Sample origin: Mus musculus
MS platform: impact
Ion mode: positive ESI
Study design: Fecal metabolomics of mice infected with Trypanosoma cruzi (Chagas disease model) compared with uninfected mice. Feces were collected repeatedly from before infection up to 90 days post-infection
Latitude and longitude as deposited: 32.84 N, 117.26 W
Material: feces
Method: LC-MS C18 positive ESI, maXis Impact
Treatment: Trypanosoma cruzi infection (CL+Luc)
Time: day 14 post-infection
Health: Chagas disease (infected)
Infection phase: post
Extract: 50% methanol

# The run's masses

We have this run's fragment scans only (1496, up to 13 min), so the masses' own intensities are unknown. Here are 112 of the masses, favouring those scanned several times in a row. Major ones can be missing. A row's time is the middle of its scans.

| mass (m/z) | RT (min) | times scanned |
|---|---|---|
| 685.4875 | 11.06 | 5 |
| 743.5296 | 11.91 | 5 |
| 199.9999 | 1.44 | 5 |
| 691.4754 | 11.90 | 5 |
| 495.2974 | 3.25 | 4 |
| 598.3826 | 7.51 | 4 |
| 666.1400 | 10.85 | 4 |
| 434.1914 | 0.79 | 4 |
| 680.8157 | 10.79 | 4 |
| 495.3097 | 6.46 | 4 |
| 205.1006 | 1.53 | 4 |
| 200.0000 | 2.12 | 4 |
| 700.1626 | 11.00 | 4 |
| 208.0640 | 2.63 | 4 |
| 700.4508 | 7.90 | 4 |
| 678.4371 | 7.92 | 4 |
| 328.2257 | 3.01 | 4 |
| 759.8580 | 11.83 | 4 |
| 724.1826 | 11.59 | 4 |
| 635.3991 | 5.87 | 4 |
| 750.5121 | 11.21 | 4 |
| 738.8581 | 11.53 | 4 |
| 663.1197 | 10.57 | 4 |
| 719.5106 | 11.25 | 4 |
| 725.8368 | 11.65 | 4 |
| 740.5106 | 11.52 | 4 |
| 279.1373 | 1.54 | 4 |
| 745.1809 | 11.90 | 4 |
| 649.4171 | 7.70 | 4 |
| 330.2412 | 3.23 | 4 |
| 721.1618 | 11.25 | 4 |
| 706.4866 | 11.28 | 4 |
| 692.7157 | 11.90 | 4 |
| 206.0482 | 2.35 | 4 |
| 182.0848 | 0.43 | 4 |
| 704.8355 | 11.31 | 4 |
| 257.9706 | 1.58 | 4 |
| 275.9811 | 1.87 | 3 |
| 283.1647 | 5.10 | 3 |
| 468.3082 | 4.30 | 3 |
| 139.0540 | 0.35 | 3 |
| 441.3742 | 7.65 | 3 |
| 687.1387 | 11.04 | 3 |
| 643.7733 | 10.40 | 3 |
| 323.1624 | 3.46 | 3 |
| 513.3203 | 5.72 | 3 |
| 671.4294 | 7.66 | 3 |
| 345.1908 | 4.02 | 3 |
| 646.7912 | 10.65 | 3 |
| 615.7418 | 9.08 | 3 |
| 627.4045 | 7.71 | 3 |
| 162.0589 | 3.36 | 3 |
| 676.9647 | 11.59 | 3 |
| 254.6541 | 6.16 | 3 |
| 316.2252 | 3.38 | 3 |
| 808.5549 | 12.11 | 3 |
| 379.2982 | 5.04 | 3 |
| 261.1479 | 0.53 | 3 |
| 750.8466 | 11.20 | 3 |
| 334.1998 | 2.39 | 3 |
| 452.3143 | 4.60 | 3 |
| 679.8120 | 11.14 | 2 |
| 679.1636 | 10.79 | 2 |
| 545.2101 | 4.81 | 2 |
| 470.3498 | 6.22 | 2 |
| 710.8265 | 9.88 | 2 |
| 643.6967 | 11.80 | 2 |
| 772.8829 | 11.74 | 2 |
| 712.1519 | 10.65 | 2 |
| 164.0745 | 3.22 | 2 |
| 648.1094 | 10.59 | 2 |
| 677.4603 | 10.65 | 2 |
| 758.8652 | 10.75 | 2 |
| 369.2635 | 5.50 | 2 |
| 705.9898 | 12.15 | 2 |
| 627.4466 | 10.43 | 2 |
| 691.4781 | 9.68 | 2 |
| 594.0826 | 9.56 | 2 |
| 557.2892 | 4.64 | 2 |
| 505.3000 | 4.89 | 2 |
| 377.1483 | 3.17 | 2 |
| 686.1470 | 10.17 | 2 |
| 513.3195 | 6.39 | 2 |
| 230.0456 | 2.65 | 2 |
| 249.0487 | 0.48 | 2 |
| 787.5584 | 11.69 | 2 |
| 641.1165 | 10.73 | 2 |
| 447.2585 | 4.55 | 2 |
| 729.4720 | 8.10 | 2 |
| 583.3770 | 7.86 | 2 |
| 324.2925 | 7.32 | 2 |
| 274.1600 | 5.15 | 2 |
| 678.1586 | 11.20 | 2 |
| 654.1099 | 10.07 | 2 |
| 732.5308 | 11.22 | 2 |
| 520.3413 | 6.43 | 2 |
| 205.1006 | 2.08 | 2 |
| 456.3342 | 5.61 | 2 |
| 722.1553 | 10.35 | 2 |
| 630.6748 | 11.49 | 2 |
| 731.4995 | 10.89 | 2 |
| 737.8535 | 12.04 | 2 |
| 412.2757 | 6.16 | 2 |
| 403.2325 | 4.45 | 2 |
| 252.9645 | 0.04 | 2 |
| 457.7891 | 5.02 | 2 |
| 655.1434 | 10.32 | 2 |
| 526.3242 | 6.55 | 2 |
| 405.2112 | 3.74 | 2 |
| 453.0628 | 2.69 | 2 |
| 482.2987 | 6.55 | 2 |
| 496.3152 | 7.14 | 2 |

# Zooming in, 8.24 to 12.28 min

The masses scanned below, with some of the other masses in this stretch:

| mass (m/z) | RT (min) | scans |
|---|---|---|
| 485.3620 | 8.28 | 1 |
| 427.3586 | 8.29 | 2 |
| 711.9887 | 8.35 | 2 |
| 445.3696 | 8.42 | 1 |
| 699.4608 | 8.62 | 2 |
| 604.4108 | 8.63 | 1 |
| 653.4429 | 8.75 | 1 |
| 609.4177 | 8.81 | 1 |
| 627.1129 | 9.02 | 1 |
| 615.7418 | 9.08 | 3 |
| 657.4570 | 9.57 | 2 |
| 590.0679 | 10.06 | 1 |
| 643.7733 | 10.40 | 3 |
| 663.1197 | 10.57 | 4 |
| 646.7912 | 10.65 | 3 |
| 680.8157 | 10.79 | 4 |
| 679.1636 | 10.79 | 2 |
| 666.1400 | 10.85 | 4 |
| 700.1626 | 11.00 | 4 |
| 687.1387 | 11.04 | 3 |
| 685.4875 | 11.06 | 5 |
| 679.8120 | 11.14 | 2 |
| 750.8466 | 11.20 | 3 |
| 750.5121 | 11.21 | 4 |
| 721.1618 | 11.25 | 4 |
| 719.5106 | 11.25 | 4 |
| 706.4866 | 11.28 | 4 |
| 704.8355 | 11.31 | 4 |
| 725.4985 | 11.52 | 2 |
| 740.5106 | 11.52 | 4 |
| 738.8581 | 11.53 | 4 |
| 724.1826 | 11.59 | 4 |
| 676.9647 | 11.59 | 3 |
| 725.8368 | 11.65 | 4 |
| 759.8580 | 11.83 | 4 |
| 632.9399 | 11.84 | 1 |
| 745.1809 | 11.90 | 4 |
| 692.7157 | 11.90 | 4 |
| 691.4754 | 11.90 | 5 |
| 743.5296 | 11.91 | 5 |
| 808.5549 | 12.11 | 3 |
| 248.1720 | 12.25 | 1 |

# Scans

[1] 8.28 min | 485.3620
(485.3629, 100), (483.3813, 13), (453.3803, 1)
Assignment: The ion is C29H50NaO4+. This ion alone may not settle the call.

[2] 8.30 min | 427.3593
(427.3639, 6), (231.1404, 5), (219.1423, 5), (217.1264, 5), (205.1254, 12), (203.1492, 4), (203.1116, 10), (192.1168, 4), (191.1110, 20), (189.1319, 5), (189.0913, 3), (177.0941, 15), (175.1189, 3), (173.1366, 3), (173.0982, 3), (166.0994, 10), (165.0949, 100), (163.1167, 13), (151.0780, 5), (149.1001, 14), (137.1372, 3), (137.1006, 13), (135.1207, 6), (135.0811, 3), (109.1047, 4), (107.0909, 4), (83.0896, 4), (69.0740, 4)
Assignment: The ion is C29H47O2+. This scan alone may not settle the call. Some main peaks are unassigned, so the spectrum may be mixed.

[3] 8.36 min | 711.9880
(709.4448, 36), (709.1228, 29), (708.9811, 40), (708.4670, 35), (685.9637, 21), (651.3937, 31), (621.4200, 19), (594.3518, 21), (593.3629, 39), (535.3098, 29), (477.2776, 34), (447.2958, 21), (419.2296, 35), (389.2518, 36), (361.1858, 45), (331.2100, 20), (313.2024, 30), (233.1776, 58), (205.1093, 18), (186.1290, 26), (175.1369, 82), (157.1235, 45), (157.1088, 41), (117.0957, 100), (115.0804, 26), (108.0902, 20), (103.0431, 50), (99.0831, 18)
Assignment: Formula: undetermined. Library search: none.

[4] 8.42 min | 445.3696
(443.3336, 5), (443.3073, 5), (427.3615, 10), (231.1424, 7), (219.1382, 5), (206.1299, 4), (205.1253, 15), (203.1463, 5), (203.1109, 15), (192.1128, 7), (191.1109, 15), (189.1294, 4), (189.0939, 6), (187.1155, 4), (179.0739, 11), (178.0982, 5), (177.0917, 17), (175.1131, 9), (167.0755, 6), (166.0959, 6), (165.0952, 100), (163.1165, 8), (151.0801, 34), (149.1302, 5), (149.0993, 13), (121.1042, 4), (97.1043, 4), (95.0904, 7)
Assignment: The ion is C29H49O3+. This scan alone may not settle the call. Some main peaks are unassigned, so the spectrum may be mixed.

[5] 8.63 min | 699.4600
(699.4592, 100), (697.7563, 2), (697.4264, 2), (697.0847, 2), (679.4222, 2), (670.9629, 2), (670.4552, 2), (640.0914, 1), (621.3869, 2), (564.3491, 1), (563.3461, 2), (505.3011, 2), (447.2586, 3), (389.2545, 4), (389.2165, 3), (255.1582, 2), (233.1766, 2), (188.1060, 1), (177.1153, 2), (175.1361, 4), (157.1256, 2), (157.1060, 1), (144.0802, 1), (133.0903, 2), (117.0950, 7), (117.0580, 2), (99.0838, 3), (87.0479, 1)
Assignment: Formula: undetermined. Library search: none.

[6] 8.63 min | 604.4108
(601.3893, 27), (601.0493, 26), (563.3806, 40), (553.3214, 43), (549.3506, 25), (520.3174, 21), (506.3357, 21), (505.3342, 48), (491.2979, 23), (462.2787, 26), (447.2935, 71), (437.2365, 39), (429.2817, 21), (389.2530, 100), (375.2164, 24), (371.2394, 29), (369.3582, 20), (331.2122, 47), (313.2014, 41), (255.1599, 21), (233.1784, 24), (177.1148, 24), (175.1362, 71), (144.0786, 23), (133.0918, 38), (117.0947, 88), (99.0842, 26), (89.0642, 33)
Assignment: Tentative composition C28H62NO10S+. This spectrum alone may not be enough to confirm it.

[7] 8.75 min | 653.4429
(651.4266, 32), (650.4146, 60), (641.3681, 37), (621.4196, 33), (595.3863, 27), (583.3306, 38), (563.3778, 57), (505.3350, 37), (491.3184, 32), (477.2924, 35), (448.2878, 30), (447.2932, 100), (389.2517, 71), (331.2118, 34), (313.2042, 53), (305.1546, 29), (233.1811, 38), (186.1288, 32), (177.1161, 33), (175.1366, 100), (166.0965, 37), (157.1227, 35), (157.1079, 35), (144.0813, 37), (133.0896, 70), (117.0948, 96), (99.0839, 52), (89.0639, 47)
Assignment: Mass differences fit CH4O to 621.4196. Formula: undetermined. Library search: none.

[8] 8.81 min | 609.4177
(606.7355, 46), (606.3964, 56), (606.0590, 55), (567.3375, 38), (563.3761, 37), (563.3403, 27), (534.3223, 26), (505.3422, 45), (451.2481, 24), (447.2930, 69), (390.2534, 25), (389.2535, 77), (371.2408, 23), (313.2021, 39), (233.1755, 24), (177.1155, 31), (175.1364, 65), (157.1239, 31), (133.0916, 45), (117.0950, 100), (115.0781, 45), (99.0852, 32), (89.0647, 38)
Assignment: Mass differences fit C2H6O to 563.3761. Formula: undetermined. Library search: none.

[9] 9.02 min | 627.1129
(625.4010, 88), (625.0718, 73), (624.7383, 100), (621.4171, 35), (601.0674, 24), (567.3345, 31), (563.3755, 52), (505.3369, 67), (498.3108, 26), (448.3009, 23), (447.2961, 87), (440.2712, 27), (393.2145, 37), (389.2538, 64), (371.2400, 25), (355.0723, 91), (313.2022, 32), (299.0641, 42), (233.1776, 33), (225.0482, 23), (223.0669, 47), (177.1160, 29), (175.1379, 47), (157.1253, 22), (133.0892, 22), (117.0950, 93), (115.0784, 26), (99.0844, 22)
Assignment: Likely siloxane background ion. This scan alone may not settle the call. Confidence 0.93.

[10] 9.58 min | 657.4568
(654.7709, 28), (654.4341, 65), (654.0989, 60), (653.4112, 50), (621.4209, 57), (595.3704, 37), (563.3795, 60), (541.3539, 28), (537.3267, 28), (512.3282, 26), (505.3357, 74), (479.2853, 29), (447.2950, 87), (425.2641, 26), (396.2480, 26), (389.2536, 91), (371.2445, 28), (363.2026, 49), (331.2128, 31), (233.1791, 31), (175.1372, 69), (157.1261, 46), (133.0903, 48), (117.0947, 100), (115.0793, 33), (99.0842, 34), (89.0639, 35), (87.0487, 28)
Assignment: Tentative composition C34H66NaO10+. This spectrum alone may not be enough to confirm it. Some main peaks are unassigned, so the spectrum may be mixed.

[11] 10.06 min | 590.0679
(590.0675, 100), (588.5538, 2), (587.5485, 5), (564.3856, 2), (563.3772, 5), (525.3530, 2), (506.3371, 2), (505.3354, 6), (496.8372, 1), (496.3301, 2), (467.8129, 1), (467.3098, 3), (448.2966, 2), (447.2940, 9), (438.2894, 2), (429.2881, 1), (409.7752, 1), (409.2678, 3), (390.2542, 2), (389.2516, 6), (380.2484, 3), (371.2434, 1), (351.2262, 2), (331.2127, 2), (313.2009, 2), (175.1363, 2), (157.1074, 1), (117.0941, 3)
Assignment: Likely inorganic or metal-containing ion. This scan alone may not settle the call. Confidence 0.78.

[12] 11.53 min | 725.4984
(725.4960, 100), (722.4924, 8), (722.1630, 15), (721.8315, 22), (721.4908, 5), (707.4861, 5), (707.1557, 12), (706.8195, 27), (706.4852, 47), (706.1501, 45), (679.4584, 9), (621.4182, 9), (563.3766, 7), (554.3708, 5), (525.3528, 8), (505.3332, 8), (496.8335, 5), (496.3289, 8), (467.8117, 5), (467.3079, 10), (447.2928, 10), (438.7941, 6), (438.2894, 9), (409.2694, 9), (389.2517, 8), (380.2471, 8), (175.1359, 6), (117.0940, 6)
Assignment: Mass differences fit C2H6O to 679.4584. Formula: undetermined. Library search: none.

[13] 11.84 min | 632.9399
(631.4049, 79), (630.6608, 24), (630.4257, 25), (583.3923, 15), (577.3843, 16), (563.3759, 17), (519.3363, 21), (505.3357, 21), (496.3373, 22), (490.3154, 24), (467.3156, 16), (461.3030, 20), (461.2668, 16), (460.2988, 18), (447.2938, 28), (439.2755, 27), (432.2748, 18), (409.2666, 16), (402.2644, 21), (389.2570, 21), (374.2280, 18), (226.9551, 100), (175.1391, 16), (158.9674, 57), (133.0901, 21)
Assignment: Likely inorganic or metal-containing ion. This scan alone may not settle the call. Confidence 0.70.

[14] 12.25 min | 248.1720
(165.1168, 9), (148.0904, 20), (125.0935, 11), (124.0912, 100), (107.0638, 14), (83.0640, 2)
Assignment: Tentative composition C12H19N6+. The selected precursor is its M+1 isotope peak.

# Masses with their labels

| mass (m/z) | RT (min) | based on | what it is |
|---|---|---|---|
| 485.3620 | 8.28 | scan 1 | probably C29H50NaO4+ |
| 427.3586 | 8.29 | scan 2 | probably C29H47O2+ (the spectrum may be mixed) |
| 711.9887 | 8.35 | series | probably an ethoxylated polymer, one of a series with steps of C2H4O |
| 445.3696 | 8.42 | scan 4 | probably C29H49O3+ (the spectrum may be mixed) |
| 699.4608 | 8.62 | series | probably an ethoxylated polymer, one of a series with steps of C2H4O |
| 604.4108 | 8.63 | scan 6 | tentatively C28H62NO10S+ |
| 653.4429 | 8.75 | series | probably an ethoxylated polymer, one of a series with steps of C2H4O |
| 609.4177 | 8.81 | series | probably an ethoxylated polymer, one of a series with steps of C2H4O |
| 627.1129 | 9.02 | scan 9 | probably a siloxane background ion |
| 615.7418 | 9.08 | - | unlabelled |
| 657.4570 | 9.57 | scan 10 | tentatively C34H66NaO10+ (the spectrum may be mixed), in a PEG-type series, so probably a contaminant |
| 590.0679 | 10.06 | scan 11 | probably an inorganic or metal-containing ion |
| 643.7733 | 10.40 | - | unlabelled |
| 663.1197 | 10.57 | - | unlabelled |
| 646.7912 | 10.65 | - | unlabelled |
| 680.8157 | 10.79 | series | probably an ethoxylated polymer, one of a series with steps of C2H4O |
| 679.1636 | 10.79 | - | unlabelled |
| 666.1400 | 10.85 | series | probably an ethoxylated polymer, one of a series with steps of C2H4O |
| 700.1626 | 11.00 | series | probably an ethoxylated polymer, one of a series with steps of C2H4O |
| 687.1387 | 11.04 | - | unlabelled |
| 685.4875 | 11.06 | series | probably an ethoxylated polymer, one of a series with steps of C2H4O |
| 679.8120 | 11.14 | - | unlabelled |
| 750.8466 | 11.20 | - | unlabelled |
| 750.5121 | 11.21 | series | probably an ethoxylated polymer, one of a series with steps of C2H4O |
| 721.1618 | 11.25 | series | probably an ethoxylated polymer, one of a series with steps of C2H4O |
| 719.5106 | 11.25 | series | probably an ethoxylated polymer, one of a series with steps of C2H4O |
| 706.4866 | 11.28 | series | probably an ethoxylated polymer, one of a series with steps of C2H4O |
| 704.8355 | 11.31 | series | probably an ethoxylated polymer, one of a series with steps of C2H4O |
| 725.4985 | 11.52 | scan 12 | unlabelled |
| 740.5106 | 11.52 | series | probably an ethoxylated polymer, one of a series with steps of C2H4O |
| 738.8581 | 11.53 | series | probably an ethoxylated polymer, one of a series with steps of C2H4O |
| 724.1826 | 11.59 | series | probably an ethoxylated polymer, one of a series with steps of C2H4O |
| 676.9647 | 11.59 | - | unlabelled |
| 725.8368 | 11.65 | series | probably an ethoxylated polymer, one of a series with steps of C2H4O |
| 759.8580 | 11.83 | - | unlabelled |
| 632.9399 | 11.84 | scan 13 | probably an inorganic or metal-containing ion |
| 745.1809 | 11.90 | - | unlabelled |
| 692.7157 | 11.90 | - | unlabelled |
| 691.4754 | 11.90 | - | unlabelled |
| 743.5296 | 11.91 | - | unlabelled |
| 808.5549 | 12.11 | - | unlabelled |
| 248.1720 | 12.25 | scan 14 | perhaps an isotope peak of C12H19N6+ |